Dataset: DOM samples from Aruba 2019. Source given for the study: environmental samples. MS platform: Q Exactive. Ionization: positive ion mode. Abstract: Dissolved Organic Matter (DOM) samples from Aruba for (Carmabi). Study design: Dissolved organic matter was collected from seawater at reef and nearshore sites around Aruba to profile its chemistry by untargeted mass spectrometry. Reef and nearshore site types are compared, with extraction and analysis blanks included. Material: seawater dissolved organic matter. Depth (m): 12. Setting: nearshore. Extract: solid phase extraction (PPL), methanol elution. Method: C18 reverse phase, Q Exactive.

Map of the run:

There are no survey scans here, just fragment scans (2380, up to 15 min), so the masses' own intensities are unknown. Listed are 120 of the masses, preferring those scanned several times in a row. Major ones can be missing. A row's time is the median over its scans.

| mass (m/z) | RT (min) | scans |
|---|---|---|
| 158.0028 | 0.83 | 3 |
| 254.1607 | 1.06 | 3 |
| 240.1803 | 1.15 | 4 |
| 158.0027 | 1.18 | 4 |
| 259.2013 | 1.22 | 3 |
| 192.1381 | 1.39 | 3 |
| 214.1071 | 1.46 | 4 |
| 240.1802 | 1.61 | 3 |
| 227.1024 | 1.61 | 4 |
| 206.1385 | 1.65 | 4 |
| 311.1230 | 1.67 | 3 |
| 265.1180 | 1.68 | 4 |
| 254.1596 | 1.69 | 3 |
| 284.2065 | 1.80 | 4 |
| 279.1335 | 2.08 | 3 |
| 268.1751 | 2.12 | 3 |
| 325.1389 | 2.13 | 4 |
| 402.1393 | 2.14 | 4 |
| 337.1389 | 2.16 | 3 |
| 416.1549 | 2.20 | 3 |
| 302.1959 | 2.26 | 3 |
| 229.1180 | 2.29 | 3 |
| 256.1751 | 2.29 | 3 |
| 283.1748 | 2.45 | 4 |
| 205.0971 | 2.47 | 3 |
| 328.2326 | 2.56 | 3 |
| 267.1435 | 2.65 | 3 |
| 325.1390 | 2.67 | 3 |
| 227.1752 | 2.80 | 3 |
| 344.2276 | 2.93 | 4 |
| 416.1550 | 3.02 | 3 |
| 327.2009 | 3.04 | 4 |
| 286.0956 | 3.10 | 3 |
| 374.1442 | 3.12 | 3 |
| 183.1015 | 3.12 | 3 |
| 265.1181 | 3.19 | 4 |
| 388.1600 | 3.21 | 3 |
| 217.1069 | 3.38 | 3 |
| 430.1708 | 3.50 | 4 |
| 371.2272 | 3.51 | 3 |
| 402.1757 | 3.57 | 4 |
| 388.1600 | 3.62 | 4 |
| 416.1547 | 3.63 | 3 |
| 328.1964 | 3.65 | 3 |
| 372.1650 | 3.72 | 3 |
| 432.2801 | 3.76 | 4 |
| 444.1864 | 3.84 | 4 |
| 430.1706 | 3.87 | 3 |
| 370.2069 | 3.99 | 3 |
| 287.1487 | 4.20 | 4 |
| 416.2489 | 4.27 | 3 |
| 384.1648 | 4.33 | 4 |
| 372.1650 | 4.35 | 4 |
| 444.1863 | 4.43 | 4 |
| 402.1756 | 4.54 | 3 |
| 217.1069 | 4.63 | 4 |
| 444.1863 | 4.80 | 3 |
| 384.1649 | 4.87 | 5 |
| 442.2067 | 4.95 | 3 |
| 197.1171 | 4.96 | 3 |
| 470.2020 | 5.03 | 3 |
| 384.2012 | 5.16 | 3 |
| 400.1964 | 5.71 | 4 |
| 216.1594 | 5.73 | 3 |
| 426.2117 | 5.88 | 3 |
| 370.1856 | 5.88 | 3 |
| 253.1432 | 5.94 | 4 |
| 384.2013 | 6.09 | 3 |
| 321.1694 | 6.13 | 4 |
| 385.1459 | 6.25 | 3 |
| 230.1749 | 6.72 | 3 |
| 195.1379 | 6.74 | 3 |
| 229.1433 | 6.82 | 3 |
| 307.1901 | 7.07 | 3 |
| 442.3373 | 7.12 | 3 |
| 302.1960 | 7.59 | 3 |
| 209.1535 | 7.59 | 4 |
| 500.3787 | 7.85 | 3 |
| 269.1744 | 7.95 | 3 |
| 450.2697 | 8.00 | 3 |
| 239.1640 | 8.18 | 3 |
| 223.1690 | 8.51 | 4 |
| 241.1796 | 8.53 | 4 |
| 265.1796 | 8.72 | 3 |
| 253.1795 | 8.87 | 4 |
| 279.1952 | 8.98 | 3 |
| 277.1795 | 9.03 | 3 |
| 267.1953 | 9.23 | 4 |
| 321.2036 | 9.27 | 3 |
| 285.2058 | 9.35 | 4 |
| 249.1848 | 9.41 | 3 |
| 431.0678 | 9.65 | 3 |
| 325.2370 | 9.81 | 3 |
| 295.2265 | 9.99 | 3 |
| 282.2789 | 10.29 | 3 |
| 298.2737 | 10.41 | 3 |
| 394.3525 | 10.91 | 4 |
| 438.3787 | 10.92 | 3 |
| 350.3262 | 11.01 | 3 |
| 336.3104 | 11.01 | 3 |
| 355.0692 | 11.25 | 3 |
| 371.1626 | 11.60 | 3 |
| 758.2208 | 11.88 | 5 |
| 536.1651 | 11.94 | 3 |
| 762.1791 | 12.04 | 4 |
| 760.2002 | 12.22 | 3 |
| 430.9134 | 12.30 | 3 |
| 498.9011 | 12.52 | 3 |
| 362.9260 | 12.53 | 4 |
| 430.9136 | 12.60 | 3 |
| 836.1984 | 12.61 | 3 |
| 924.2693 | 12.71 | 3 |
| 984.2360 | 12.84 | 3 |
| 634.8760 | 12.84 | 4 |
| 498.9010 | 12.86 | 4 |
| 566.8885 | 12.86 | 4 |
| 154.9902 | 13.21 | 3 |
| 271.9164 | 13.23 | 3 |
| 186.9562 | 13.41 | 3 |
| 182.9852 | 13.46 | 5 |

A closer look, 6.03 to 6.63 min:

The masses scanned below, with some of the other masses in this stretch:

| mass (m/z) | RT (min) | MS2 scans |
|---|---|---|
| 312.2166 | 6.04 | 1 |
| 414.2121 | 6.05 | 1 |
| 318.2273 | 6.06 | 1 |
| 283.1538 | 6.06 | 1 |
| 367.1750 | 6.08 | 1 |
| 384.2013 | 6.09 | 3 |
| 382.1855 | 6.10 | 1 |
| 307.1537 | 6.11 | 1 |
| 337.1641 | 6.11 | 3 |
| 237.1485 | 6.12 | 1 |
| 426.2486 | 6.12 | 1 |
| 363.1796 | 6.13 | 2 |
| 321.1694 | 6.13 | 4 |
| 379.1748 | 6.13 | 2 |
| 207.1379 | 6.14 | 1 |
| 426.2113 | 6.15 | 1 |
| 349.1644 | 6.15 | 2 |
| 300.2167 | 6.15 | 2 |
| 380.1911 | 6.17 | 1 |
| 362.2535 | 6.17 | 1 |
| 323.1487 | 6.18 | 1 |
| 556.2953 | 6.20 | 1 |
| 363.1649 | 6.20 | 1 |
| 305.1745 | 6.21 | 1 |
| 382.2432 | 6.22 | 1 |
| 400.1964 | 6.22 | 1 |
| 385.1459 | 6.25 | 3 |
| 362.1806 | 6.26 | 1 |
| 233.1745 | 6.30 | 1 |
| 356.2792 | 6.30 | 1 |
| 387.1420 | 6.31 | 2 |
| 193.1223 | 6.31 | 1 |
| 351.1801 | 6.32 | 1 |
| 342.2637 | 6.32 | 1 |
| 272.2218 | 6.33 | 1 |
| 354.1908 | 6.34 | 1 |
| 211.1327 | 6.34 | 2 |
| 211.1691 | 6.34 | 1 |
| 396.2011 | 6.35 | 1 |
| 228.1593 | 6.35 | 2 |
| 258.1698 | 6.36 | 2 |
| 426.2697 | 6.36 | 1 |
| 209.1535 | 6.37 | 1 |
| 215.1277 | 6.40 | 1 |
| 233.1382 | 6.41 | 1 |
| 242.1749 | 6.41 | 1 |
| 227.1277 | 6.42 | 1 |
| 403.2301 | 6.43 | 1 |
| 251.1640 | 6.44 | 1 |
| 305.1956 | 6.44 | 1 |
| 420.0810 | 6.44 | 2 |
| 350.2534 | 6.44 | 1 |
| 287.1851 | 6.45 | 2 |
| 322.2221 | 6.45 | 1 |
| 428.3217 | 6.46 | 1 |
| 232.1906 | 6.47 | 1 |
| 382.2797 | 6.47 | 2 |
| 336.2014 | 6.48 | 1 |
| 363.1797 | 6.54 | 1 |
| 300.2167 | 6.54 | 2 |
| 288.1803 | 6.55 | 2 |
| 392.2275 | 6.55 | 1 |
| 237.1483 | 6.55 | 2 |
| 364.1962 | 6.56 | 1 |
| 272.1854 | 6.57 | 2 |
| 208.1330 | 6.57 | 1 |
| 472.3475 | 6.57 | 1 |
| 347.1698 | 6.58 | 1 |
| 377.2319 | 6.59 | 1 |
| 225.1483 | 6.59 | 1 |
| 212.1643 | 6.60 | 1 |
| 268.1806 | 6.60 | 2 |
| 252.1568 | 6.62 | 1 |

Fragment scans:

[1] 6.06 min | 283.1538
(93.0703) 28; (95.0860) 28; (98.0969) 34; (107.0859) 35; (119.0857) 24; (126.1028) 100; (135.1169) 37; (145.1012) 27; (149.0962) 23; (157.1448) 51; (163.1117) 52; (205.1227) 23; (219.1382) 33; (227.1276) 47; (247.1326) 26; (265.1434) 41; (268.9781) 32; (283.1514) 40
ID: C15H23O5+; most likely C15H22O5 as [M+H]+. No structure assigned. Confidence 0.76.
Peak assignments:
  m/z 93.0703 C7H9+
  m/z 95.0860 C7H11+
  m/z 107.0859 C8H11+
  m/z 119.0857 C9H11+
  m/z 135.1169 C10H15+
  m/z 145.1012 C11H13+
  m/z 149.0962 C10H13O+
  m/z 163.1117 C11H15O+
  m/z 205.1227 C13H17O2+
  m/z 219.1382 C14H19O2+
  m/z 227.1276 C12H19O4+
  m/z 247.1326 C15H19O3+
  m/z 265.1434 C15H21O4+
  m/z 283.1514 C15H23O5+ precursor
Ranked candidates for C15H22O5 [M+H]+:
  31% artemisinin, CC1CCC2C(C)C(=O)OC3OC4(C)CCC1C32OO4
  8% (3-acetyloxy-5-hydroxy-7-methyl-1-adamantyl) acetate, CC(=O)OC12CC3(C)CC(O)(C1)CC(OC(C)=O)(C3)C2
  4% ethyl 8-(3-hydroxy-5-oxocyclopenten-1-yl)-2-oxooctanoate, CCOC(=O)C(=O)CCCCCCC1=CC(O)CC1=O
  4% O=C(CCC1CO1)C1CCCCC1C(=O)OCC1CO1
  53% something else

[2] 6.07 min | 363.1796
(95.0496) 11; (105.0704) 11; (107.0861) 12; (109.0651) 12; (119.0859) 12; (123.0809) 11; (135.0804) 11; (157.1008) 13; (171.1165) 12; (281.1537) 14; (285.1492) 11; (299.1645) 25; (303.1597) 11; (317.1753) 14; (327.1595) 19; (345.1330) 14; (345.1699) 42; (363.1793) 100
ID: Composition C20H27O6+; not identified further. Confidence 1.00.
Peak assignments:
  m/z 95.0496 C6H7O+
  m/z 105.0704 C8H9+
  m/z 107.0861 C8H11+
  m/z 109.0651 C7H9O+
  m/z 119.0859 C9H11+
  m/z 123.0809 C8H11O+
  m/z 135.0804 C9H11O+
  m/z 157.1008 C12H13+
  m/z 171.1165 C13H15+
  m/z 281.1537 C19H21O2+
  m/z 285.1492 C18H21O3+
  m/z 299.1645 C19H23O3+
  m/z 303.1597 C18H23O4+
  m/z 317.1753 C19H25O4+
  m/z 327.1595 C20H23O4+
  m/z 345.1699 C20H25O5+
  m/z 363.1793 C20H27O6+ precursor

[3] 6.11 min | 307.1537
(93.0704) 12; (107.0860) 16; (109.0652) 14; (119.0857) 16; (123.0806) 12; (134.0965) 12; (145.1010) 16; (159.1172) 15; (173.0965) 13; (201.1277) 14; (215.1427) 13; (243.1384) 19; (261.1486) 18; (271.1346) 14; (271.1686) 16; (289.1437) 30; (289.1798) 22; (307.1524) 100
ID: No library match. Formula: undetermined. Precursor loses H2O to 289.1437, CH2O2 to 261.1486, CH2O2 + H2O to 243.1384, C6H10O5 to 145.1010. Low-mass fragments fit 159.1172 C12H15+, 145.1010 C11H13+, 134.0965 C9H12N+, 123.0806 C8H11O+, 119.0857 C9H11+, 109.0652 C7H9O+, 107.0860 C8H11+, 93.0704 C7H9+.

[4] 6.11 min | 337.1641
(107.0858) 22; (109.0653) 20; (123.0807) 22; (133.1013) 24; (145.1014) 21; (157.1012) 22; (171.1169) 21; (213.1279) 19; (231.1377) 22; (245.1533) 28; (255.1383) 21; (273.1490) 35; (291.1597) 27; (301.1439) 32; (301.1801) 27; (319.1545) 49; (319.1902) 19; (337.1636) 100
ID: Composition C18H25O6+; not identified further. Confidence 1.00.
Peak assignments:
  m/z 107.0858 C8H11+
  m/z 109.0653 C7H9O+
  m/z 123.0807 C8H11O+
  m/z 133.1013 C10H13+
  m/z 145.1014 C11H13+
  m/z 157.1012 C12H13+
  m/z 171.1169 C13H15+
  m/z 213.1279 C15H17O+
  m/z 231.1377 C15H19O2+
  m/z 245.1533 C16H21O2+
  m/z 255.1383 C17H19O2+
  m/z 273.1490 C17H21O3+
  m/z 291.1597 C17H23O4+
  m/z 301.1439 C18H21O4+
  m/z 319.1545 C18H23O5+
  m/z 337.1636 C18H25O6+ precursor

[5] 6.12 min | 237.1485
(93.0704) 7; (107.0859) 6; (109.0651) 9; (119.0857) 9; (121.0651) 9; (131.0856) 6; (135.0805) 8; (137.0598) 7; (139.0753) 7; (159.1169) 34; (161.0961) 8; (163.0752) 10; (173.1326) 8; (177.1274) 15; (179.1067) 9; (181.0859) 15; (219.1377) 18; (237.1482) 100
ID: Composition C14H21O3+; not identified further. Possibly formed in the source. Confidence 1.00.
Peak assignments:
  m/z 93.0704 C7H9+
  m/z 107.0859 C8H11+
  m/z 109.0651 C7H9O+
  m/z 119.0857 C9H11+
  m/z 121.0651 C8H9O+
  m/z 131.0856 C10H11+
  m/z 135.0805 C9H11O+
  m/z 137.0598 C8H9O2+
  m/z 139.0753 C8H11O2+
  m/z 159.1169 C12H15+
  m/z 161.0961 C11H13O+
  m/z 163.0752 C10H11O2+
  m/z 173.1326 C13H17+
  m/z 177.1274 C12H17O+
  m/z 179.1067 C11H15O2+
  m/z 181.0859 C10H13O3+
  m/z 219.1377 C14H19O2+
  m/z 237.1482 C14H21O3+ precursor

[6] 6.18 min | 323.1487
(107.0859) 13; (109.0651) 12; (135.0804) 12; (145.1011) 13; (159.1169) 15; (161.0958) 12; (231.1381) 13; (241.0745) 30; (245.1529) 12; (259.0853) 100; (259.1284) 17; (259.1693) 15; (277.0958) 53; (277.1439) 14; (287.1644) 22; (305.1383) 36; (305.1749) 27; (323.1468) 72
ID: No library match. Formula: undetermined. Precursor loses H2O to 305.1383, CH2O2 to 277.1439, C6H10O5 to 161.0958. Low-mass fragments fit 161.0958 C11H13O+, 159.1169 C12H15+, 145.1011 C11H13+, 135.0804 C9H11O+, 109.0651 C7H9O+, 107.0859 C8H11+.

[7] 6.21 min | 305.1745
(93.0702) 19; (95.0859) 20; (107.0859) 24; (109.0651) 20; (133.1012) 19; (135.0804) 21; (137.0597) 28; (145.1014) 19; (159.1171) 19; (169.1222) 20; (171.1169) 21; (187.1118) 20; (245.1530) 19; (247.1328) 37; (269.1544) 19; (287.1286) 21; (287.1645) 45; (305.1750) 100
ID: Composition C18H25O4+; not identified further. Confidence 1.00.
Peak assignments:
  m/z 93.0702 C7H9+
  m/z 95.0859 C7H11+
  m/z 107.0859 C8H11+
  m/z 109.0651 C7H9O+
  m/z 133.1012 C10H13+
  m/z 135.0804 C9H11O+
  m/z 137.0597 C8H9O2+
  m/z 145.1014 C11H13+
  m/z 159.1171 C12H15+
  m/z 169.1222 C10H17O2+
  m/z 171.1169 C13H15+
  m/z 187.1118 C13H15O+
  m/z 245.1530 C16H21O2+
  m/z 247.1328 C15H19O3+
  m/z 269.1544 C18H21O2+
  m/z 287.1645 C18H23O3+
  m/z 305.1750 C18H25O4+ precursor

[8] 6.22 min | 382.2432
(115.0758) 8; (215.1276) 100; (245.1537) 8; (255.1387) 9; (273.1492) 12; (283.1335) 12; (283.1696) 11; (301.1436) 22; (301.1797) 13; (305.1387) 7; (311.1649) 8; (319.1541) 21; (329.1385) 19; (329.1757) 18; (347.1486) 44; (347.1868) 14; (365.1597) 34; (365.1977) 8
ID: C17H36NO8+; most likely C17H32O8 as [M+NH4]+. No structure assigned. Some main peaks are unassigned, so the spectrum may be mixed.

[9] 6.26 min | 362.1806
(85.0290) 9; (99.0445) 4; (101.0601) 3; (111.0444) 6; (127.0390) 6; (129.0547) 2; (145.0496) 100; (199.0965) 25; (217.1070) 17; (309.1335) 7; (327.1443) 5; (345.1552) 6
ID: C16H28NO8+; most likely C16H24O8 as [M+NH4]+. No structure assigned. Confidence 0.99.
Peak assignments:
  m/z 85.0290 C4H5O2+
  m/z 111.0444 C6H7O2+
  m/z 127.0390 C6H7O3+
  m/z 145.0496 C6H9O4+
  m/z 199.0965 C10H15O4+
  m/z 217.1070 C10H17O5+
  m/z 309.1335 C16H21O6+
  m/z 327.1443 C16H23O7+
  m/z 345.1552 C16H25O8+

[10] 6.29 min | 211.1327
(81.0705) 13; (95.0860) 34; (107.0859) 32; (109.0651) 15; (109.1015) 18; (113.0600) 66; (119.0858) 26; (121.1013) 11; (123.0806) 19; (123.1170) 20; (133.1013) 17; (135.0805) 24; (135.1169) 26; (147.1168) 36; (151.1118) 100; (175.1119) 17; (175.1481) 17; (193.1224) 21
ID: Composition C12H19O3+; not identified further. Confidence 1.00.
Peak assignments:
  m/z 81.0705 C6H9+
  m/z 95.0860 C7H11+
  m/z 107.0859 C8H11+
  m/z 109.0651 C7H9O+
  m/z 109.1015 C8H13+
  m/z 113.0600 C6H9O2+
  m/z 119.0858 C9H11+
  m/z 121.1013 C9H13+
  m/z 123.0806 C8H11O+
  m/z 123.1170 C9H15+
  m/z 133.1013 C10H13+
  m/z 135.0805 C9H11O+
  m/z 135.1169 C10H15+
  m/z 147.1168 C11H15+
  m/z 151.1118 C10H15O+
  m/z 175.1119 C12H15O+
  m/z 193.1224 C12H17O2+

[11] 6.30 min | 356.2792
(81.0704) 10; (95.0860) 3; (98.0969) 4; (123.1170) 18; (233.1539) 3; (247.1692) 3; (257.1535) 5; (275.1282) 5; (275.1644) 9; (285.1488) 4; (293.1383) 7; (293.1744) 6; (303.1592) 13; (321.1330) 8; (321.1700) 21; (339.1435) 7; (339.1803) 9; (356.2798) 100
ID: C20H38NO4+; most likely C20H37NO4 as [M+H]+. No structure assigned.

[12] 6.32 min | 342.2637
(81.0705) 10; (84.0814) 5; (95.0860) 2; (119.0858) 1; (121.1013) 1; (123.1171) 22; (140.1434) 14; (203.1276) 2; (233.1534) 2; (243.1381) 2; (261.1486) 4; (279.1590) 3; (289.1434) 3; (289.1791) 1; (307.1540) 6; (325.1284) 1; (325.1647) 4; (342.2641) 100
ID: Composition C19H36NO4+; not identified further. Confidence 1.00. Class: Fatty Acyls.
Peak assignments:
  m/z 81.0705 C6H9+
  m/z 84.0814 C5H10N+
  m/z 95.0860 C7H11+
  m/z 119.0858 C9H11+
  m/z 121.1013 C9H13+
  m/z 123.1171 C9H15+
  m/z 140.1434 C9H18N+
  m/z 203.1276 C10H19O4+
  m/z 342.2641 C19H36NO4+ precursor

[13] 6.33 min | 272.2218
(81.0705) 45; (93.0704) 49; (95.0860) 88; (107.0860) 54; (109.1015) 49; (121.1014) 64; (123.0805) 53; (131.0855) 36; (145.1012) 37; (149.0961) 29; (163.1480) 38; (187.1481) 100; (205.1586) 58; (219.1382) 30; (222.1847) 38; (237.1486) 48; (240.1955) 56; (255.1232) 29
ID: Composition C15H30NO3+; not identified further. Confidence 0.97.
Peak assignments:
  m/z 81.0705 C6H9+
  m/z 93.0704 C7H9+
  m/z 95.0860 C7H11+
  m/z 107.0860 C8H11+
  m/z 109.1015 C8H13+
  m/z 121.1014 C9H13+
  m/z 123.0805 C8H11O+
  m/z 131.0855 C10H11+
  m/z 145.1012 C11H13+
  m/z 149.0961 C10H13O+
  m/z 163.1480 C12H19+
  m/z 187.1481 C14H19+
  m/z 205.1586 C14H21O+
  m/z 222.1847 C14H24NO+
  m/z 240.1955 C14H26NO2+

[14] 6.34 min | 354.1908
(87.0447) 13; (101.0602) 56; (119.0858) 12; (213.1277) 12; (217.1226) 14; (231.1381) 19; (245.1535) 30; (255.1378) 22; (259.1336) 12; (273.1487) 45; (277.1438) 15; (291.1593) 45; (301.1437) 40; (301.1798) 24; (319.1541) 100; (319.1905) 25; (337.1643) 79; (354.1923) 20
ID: C18H28NO6+; most likely C18H24O6 as [M+NH4]+. No structure assigned. Confidence 0.96.
Peak assignments:
  m/z 87.0447 C4H7O2+
  m/z 101.0602 C5H9O2+
  m/z 119.0858 C9H11+
  m/z 213.1277 C15H17O+
  m/z 217.1226 C14H17O2+
  m/z 231.1381 C15H19O2+
  m/z 245.1535 C16H21O2+
  m/z 255.1378 C17H19O2+
  m/z 259.1336 C16H19O3+
  m/z 273.1487 C17H21O3+
  m/z 277.1438 C16H21O4+
  m/z 291.1593 C17H23O4+
  m/z 301.1437 C18H21O4+
  m/z 319.1541 C18H23O5+
  m/z 337.1643 C18H25O6+
  m/z 354.1923 C18H28NO6+ precursor

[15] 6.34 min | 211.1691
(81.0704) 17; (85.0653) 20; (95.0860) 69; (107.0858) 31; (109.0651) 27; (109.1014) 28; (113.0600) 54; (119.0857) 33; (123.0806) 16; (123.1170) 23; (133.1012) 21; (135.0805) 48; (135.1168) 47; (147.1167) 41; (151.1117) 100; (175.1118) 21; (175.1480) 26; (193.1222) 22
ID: C13H23O2+; most likely C13H22O2 as [M+H]+. No structure assigned. Confidence 0.94.
Peak assignments:
  m/z 81.0704 C6H9+
  m/z 85.0653 C5H9O+
  m/z 95.0860 C7H11+
  m/z 107.0858 C8H11+
  m/z 109.0651 C7H9O+
  m/z 109.1014 C8H13+
  m/z 113.0600 C6H9O2+
  m/z 123.0806 C8H11O+
  m/z 123.1170 C9H15+
  m/z 133.1012 C10H13+
  m/z 135.1168 C10H15+
  m/z 147.1167 C11H15+
  m/z 151.1117 C10H15O+
  m/z 175.1480 C13H19+

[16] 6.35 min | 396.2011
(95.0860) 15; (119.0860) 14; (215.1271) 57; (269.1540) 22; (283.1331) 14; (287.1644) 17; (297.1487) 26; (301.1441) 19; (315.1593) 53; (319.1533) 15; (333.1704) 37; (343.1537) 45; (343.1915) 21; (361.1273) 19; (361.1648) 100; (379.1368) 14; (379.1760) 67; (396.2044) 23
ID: C20H30NO7+; most likely C20H26O7 as [M+NH4]+. No structure assigned. Confidence 0.97.
Peak assignments:
  m/z 95.0860 C7H11+
  m/z 119.0860 C9H11+
  m/z 215.1271 C11H19O4+
  m/z 269.1540 C18H21O2+
  m/z 283.1331 C18H19O3+
  m/z 287.1644 C18H23O3+
  m/z 297.1487 C19H21O3+
  m/z 301.1441 C18H21O4+
  m/z 315.1593 C19H23O4+
  m/z 319.1533 C18H23O5+
  m/z 333.1704 C19H25O5+
  m/z 343.1537 C20H23O5+
  m/z 361.1648 C20H25O6+
  m/z 379.1760 C20H27O7+
  m/z 396.2044 C20H30NO7+ precursor

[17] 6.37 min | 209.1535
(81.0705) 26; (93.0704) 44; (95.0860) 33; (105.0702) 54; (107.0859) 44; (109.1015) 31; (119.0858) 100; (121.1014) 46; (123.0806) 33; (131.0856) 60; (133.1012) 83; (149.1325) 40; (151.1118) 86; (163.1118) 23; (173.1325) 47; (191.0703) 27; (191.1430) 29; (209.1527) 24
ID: Composition C13H21O2+; not identified further. Confidence 1.00.
Peak assignments:
  m/z 81.0705 C6H9+
  m/z 93.0704 C7H9+
  m/z 95.0860 C7H11+
  m/z 105.0702 C8H9+
  m/z 107.0859 C8H11+
  m/z 109.1015 C8H13+
  m/z 119.0858 C9H11+
  m/z 121.1014 C9H13+
  m/z 123.0806 C8H11O+
  m/z 131.0856 C10H11+
  m/z 133.1012 C10H13+
  m/z 149.1325 C11H17+
  m/z 151.1118 C10H15O+
  m/z 163.1118 C11H15O+
  m/z 173.1325 C13H17+
  m/z 191.1430 C13H19O+
  m/z 209.1527 C13H21O2+ precursor

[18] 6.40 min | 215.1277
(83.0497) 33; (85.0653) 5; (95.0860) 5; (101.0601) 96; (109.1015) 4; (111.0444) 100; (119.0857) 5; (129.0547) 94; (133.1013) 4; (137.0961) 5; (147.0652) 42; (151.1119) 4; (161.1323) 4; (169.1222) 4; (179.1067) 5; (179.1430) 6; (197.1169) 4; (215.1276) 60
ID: Composition C11H19O4+; not identified further. Confidence 1.00.
Peak assignments:
  m/z 83.0497 C5H7O+
  m/z 85.0653 C5H9O+
  m/z 95.0860 C7H11+
  m/z 101.0601 C5H9O2+
  m/z 111.0444 C6H7O2+
  m/z 119.0857 C9H11+
  m/z 129.0547 C6H9O3+
  m/z 133.1013 C10H13+
  m/z 137.0961 C9H13O+
  m/z 147.0652 C6H11O4+
  m/z 169.1222 C10H17O2+
  m/z 179.1067 C11H15O2+
  m/z 197.1169 C11H17O3+
  m/z 215.1276 C11H19O4+ precursor

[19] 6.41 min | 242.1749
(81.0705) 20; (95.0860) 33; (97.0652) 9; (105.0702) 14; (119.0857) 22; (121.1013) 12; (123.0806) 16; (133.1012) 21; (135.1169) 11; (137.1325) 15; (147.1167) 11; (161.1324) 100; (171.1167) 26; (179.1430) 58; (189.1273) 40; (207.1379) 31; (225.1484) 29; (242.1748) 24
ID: Composition C13H24NO3+; not identified further. Confidence 0.99.
Peak assignments:
  m/z 81.0705 C6H9+
  m/z 95.0860 C7H11+
  m/z 97.0652 C6H9O+
  m/z 105.0702 C8H9+
  m/z 119.0857 C9H11+
  m/z 121.1013 C9H13+
  m/z 123.0806 C8H11O+
  m/z 133.1012 C10H13+
  m/z 135.1169 C10H15+
  m/z 137.1325 C10H17+
  m/z 147.1167 C11H15+
  m/z 161.1324 C12H17+
  m/z 171.1167 C13H15+
  m/z 179.1430 C12H19O+
  m/z 189.1273 C13H17O+
  m/z 207.1379 C13H19O2+
  m/z 225.1484 C13H21O3+
  m/z 242.1748 C13H24NO3+ precursor

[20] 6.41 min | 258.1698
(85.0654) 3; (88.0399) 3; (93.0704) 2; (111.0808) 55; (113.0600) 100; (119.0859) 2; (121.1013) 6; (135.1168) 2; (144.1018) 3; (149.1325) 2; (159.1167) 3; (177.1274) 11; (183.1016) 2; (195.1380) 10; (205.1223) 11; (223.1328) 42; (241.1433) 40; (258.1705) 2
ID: Composition C13H24NO4+; not identified further. Confidence 1.00. Class: Lactones.
Peak assignments:
  m/z 111.0808 C7H11O+
  m/z 113.0600 C6H9O2+
  m/z 121.1013 C9H13+
  m/z 177.1274 C12H17O+
  m/z 195.1380 C12H19O2+
  m/z 205.1223 C13H17O2+
  m/z 223.1328 C13H19O3+
  m/z 241.1433 C13H21O4+
  m/z 258.1705 C13H24NO4+ precursor

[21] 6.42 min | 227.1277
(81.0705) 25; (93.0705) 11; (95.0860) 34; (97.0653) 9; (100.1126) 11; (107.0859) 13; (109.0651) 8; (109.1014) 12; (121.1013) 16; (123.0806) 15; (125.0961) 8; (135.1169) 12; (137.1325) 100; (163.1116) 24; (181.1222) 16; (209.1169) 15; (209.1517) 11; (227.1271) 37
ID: C12H19O4+; most likely C12H18O4 as [M+H]+. No structure assigned. Confidence 0.91.
Peak assignments:
  m/z 81.0705 C6H9+
  m/z 93.0705 C7H9+
  m/z 95.0860 C7H11+
  m/z 97.0653 C6H9O+
  m/z 107.0859 C8H11+
  m/z 109.0651 C7H9O+
  m/z 109.1014 C8H13+
  m/z 121.1013 C9H13+
  m/z 123.0806 C8H11O+
  m/z 125.0961 C8H13O+
  m/z 135.1169 C10H15+
  m/z 137.1325 C10H17+
  m/z 163.1116 C11H15O+
  m/z 181.1222 C11H17O2+
  m/z 209.1169 C12H17O3+
  m/z 227.1271 C12H19O4+ precursor

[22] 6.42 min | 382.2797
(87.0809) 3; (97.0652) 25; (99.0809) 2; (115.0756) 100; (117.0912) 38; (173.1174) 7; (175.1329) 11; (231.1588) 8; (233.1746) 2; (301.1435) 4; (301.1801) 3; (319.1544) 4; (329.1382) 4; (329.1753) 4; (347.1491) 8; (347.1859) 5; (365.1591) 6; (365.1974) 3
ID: C18H40NO7+; most likely C18H36O7 as [M+NH4]+. No structure assigned. Confidence 0.96. Class: Organooxygen compounds.
Peak assignments:
  m/z 97.0652 C6H9O+
  m/z 115.0756 C6H11O2+
  m/z 117.0912 C6H13O2+
  m/z 173.1174 C9H17O3+
  m/z 175.1329 C9H19O3+
Ranked candidates for C18H36O7 [M+NH4]+:
  7% CC(O)COC(C)COC(C)COC(C)COC(C)COCC1CO1 (in silico)
  4% CC(O)COC(C)COCC(C)OCC(C)OCC1COC(C)(C)O1
  3% CC(=O)COCC(C)OCC(C)OCC(C)OCC(C)OCC(C)O (in silico)
  86% something else

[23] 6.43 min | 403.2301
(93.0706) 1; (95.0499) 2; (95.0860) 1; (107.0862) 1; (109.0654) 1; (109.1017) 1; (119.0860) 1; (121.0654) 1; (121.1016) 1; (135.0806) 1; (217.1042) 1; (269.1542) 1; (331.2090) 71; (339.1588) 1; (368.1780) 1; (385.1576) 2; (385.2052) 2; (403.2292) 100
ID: C18H36NaO8+; most likely C18H36O8 as [M+Na]+. No structure assigned. Confidence 0.94.
Peak assignments:
  m/z 331.2090 C15H32NaO6+
  m/z 403.2292 C18H36NaO8+ precursor
Ranked candidates for C18H36O8 [M+Na]+:
  27% CCC(C)COCCOCCOCCOCCOCCOCCC(=O)O
  22% CCCCCOCCOCCOCCOCCOCCOCCC(=O)O
  5% CC(O)COC(C)COC(C)COC(C)COC(C)COCCC(=O)O
  46% something else

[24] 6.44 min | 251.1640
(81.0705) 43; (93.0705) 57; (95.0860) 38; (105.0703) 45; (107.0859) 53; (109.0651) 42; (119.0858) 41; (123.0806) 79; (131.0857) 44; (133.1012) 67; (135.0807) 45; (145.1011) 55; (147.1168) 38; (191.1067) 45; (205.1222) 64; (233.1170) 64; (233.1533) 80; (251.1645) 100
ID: Composition C15H23O3+; not identified further. Possibly formed in the source. Confidence 1.00.
Peak assignments:
  m/z 81.0705 C6H9+
  m/z 93.0705 C7H9+
  m/z 95.0860 C7H11+
  m/z 105.0703 C8H9+
  m/z 107.0859 C8H11+
  m/z 109.0651 C7H9O+
  m/z 119.0858 C9H11+
  m/z 123.0806 C8H11O+
  m/z 131.0857 C10H11+
  m/z 133.1012 C10H13+
  m/z 135.0807 C9H11O+
  m/z 145.1011 C11H13+
  m/z 147.1168 C11H15+
  m/z 191.1067 C12H15O2+
  m/z 205.1222 C13H17O2+
  m/z 233.1533 C15H21O2+
  m/z 251.1645 C15H23O3+ precursor

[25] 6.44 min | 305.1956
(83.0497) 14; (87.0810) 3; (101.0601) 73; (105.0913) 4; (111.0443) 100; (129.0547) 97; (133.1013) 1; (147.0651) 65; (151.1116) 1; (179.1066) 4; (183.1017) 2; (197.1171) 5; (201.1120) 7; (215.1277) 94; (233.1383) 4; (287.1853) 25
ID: C15H29O6+; most likely C15H28O6 as [M+H]+. No structure assigned. Confidence 1.00. Class: Fatty Acyls.
Peak assignments:
  m/z 83.0497 C5H7O+
  m/z 101.0601 C5H9O2+
  m/z 105.0913 C5H13O2+
  m/z 111.0443 C6H7O2+
  m/z 129.0547 C6H9O3+
  m/z 147.0651 C6H11O4+
  m/z 201.1120 C10H17O4+
  m/z 215.1277 C11H19O4+
  m/z 287.1853 C15H27O5+
Ranked candidates for C15H28O6 [M+H]+:
  9% CC(C)(CO)COC(=O)CCCCC(=O)OCCCCO (in silico)
  6% O=C(CCCCC(=O)OCCCCCO)OCCCCO (in silico)
  85% something else

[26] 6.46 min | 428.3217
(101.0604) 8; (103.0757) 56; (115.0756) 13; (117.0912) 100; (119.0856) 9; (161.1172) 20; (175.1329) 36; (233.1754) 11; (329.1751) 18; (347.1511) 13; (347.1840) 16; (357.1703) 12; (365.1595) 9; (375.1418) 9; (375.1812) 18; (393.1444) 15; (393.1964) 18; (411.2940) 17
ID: C20H46NO8+; most likely C20H42O8 as [M+NH4]+. No structure assigned. Confidence 0.95.
Peak assignments:
  m/z 101.0604 C5H9O2+
  m/z 103.0757 C5H11O2+
  m/z 115.0756 C6H11O2+
  m/z 117.0912 C6H13O2+
  m/z 119.0856 C9H11+
  m/z 161.1172 C8H17O3+
  m/z 175.1329 C9H19O3+
  m/z 233.1754 C12H25O4+

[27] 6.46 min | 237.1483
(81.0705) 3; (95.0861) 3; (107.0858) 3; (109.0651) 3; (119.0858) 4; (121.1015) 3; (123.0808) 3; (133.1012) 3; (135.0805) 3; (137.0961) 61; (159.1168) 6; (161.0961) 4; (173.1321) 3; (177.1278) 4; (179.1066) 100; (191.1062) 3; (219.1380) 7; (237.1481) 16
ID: Composition C14H21O3+; not identified further. Confidence 1.00.
Peak assignments:
  m/z 119.0858 C9H11+
  m/z 137.0961 C9H13O+
  m/z 159.1168 C12H15+
  m/z 179.1066 C11H15O2+
  m/z 219.1380 C14H19O2+
  m/z 237.1481 C14H21O3+ precursor

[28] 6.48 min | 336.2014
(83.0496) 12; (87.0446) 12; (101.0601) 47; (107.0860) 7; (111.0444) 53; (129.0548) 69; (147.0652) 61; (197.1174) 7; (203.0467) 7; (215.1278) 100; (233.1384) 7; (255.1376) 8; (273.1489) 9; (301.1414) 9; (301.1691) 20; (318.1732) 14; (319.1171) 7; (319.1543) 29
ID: C15H30NO7+; most likely C15H26O7 as [M+NH4]+. No structure assigned. Confidence 0.97.
Peak assignments:
  m/z 83.0496 C5H7O+
  m/z 87.0446 C4H7O2+
  m/z 101.0601 C5H9O2+
  m/z 107.0860 C8H11+
  m/z 111.0444 C6H7O2+
  m/z 129.0548 C6H9O3+
  m/z 147.0652 C6H11O4+
  m/z 215.1278 C11H19O4+
  m/z 233.1384 C11H21O5+

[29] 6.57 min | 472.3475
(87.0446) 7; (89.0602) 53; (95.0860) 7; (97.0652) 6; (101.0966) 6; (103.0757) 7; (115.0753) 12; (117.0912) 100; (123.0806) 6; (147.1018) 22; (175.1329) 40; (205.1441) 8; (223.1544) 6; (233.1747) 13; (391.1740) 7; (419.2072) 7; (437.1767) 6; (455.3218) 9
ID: C22H50NO9+; most likely C22H46O9 as [M+NH4]+. No structure assigned. Confidence 0.93. Class: Organooxygen compounds.
Peak assignments:
  m/z 87.0446 C4H7O2+
  m/z 89.0602 C4H9O2+
  m/z 95.0860 C7H11+
  m/z 97.0652 C6H9O+
  m/z 101.0966 C6H13O+
  m/z 103.0757 C5H11O2+
  m/z 115.0753 C6H11O2+
  m/z 117.0912 C6H13O2+
  m/z 123.0806 C8H11O+
  m/z 147.1018 C7H15O3+
  m/z 175.1329 C9H19O3+
  m/z 205.1441 C10H21O4+
  m/z 223.1544 C10H23O5+
  m/z 233.1747 C12H25O4+
  m/z 455.3218 C22H47O9+
Ranked candidates for C22H46O9 [M+NH4]+:
  9% OCCCOCCCOCCCOCCCOCCCOCCCOCCOCCO (in silico)
  3% CC(CO)OCC(C)OCC(C)OCC(C)OCC(C)OCC(C)OCCOCCO (in silico)
  88% something else

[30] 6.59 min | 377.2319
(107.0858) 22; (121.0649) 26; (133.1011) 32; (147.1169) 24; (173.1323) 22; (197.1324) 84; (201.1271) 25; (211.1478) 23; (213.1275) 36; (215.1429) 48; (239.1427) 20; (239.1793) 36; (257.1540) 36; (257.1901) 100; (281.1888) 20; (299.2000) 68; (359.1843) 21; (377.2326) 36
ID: C22H33O5+; most likely C22H32O5 as [M+H]+. No structure assigned. Confidence 0.91.
Peak assignments:
  m/z 107.0858 C8H11+
  m/z 121.0649 C8H9O+
  m/z 133.1011 C10H13+
  m/z 147.1169 C11H15+
  m/z 173.1323 C13H17+
  m/z 197.1324 C15H17+
  m/z 201.1271 C14H17O+
  m/z 211.1478 C16H19+
  m/z 213.1275 C15H17O+
  m/z 215.1429 C15H19O+
  m/z 239.1793 C18H23+
  m/z 257.1540 C17H21O2+
  m/z 257.1901 C18H25O+
  m/z 299.2000 C20H27O2+
  m/z 377.2326 C22H33O5+ precursor

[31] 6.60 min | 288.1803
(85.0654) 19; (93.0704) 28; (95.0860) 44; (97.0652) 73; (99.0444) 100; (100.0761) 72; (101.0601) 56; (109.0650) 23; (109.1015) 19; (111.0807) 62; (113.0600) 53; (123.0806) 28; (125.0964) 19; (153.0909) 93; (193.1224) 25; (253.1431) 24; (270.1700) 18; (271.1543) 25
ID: Composition C14H26NO5+; not identified further. Confidence 0.96.
Peak assignments:
  m/z 85.0654 C5H9O+
  m/z 93.0704 C7H9+
  m/z 95.0860 C7H11+
  m/z 97.0652 C6H9O+
  m/z 99.0444 C5H7O2+
  m/z 101.0601 C5H9O2+
  m/z 109.0650 C7H9O+
  m/z 109.1015 C8H13+
  m/z 111.0807 C7H11O+
  m/z 113.0600 C6H9O2+
  m/z 123.0806 C8H11O+
  m/z 125.0964 C8H13O+
  m/z 153.0909 C9H13O2+
  m/z 193.1224 C12H17O2+
  m/z 253.1431 C14H21O4+
  m/z 270.1700 C14H24NO4+
  m/z 271.1543 C14H23O5+

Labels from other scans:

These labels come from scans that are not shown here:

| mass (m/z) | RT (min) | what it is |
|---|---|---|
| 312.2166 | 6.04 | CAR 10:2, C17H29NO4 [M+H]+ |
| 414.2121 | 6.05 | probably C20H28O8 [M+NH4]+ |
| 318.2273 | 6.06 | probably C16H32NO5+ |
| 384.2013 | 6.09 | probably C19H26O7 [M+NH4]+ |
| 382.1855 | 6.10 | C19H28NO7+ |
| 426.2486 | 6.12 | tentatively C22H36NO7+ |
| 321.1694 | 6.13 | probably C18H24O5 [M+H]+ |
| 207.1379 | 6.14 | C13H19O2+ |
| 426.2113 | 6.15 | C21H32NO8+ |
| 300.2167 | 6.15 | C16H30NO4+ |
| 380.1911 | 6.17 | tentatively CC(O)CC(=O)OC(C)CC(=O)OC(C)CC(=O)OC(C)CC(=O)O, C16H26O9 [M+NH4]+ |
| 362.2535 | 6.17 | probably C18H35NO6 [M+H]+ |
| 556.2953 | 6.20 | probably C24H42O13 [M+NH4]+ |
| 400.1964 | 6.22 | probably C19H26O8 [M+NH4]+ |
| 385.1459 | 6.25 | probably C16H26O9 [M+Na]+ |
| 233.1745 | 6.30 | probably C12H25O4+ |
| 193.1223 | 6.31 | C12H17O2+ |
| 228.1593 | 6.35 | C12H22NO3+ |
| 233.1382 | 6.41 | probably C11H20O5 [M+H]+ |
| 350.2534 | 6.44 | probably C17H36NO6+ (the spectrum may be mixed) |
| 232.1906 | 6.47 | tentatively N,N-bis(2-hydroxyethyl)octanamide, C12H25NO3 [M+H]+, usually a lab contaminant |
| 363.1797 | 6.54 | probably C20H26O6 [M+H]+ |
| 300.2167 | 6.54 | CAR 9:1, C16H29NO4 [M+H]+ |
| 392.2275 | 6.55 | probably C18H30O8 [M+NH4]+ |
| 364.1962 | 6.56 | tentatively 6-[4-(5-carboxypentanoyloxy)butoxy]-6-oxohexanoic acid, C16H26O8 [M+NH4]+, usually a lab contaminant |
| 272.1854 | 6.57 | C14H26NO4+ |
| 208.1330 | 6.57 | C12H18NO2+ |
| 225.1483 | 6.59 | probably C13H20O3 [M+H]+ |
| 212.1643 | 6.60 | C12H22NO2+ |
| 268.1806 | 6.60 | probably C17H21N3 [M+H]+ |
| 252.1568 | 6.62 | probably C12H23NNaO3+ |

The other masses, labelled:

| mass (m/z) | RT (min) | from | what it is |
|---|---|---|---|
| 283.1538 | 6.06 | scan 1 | probably C15H22O5 [M+H]+ |
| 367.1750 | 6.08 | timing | probably [M+H]+ of the molecule that gives 384.2013 (C19H26O7) |
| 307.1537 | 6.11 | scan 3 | unassigned |
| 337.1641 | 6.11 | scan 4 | C18H25O6+ |
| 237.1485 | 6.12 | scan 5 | C14H21O3+ |
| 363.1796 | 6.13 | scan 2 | C20H27O6+ |
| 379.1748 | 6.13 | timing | probably [M+H-H2O]+ of the molecule that gives 414.2121 (C20H28O8) |
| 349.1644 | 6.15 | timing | probably [M+H-H2O]+ of the molecule that gives 384.2013 (C19H26O7) |
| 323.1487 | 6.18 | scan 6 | unassigned |
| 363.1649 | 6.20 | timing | probably [M+H]+ of the molecule that gives 380.1911 (C16H26O9) |
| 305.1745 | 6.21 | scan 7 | C18H25O4+ |
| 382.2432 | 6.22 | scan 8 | probably C17H32O8 [M+NH4]+ (the spectrum may be mixed) |
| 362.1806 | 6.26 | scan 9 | probably C16H24O8 [M+NH4]+ |
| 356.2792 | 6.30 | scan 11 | probably C20H37NO4 [M+H]+ |
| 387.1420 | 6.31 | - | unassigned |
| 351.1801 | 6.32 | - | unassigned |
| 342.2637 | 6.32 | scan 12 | C19H36NO4+ |
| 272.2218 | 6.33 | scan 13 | C15H30NO3+ |
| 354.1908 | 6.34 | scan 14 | probably C18H24O6 [M+NH4]+ |
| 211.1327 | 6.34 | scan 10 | C12H19O3+ |
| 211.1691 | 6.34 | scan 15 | probably C13H22O2 [M+H]+ |
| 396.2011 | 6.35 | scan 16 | probably C20H26O7 [M+NH4]+ |
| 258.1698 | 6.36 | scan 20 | C13H24NO4+ |
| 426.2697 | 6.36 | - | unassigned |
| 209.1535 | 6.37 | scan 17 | C13H21O2+ |
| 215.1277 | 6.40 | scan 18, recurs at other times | C11H19O4+ (perhaps background, or a peak's tail) |
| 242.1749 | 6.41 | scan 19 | C13H24NO3+ |
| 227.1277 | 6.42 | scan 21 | probably C12H18O4 [M+H]+ |
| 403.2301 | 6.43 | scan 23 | probably C18H36O8 [M+Na]+ |
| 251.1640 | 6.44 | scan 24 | C15H23O3+ |
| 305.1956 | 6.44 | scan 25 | probably C15H28O6 [M+H]+ |
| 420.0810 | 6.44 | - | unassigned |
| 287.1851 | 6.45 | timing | probably [M+H-H2O]+ of the molecule that gives 305.1956 (C15H28O6) |
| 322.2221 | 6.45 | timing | probably [M+NH4]+ of the molecule that gives 305.1956 (C15H28O6) |
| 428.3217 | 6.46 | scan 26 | probably C20H42O8 [M+NH4]+ |
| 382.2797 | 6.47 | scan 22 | probably C18H36O7 [M+NH4]+ |
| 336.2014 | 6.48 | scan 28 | probably C15H26O7 [M+NH4]+ |
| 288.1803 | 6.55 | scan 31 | C14H26NO5+ |
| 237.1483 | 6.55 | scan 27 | C14H21O3+ |
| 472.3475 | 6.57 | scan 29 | probably C22H46O9 [M+NH4]+ |
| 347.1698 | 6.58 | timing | probably [M+H]+ of the molecule that gives 364.1962 (C16H26O8), usually a lab contaminant |
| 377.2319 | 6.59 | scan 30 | probably C22H32O5 [M+H]+ |

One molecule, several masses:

- At 6.05 min, 2 masses probably come from one molecule, C20H28O8: 414.2121 [M+NH4]+ and 379.1748 [M+H-H2O]+.
- At 6.09 min, 3 masses probably come from one molecule, C19H26O7: 384.2013 [M+NH4]+, 367.1750 [M+H]+ and 349.1644 [M+H-H2O]+.
- At 6.17 min, 2 masses probably come from one molecule, tentatively CC(O)CC(=O)OC(C)CC(=O)OC(C)CC(=O)OC(C)CC(=O)O (C16H26O9): 380.1911 [M+NH4]+ and 363.1649 [M+H]+.
- At 6.44 min, 3 masses probably come from one molecule, C15H28O6: 305.1956 [M+H]+, 322.2221 [M+NH4]+ and 287.1851 [M+H-H2O]+.
- At 6.56 min, 2 masses probably come from one molecule, tentatively 6-[4-(5-carboxypentanoyloxy)butoxy]-6-oxohexanoic acid (C16H26O8), usually a lab contaminant: 364.1962 [M+NH4]+ and 347.1698 [M+H]+.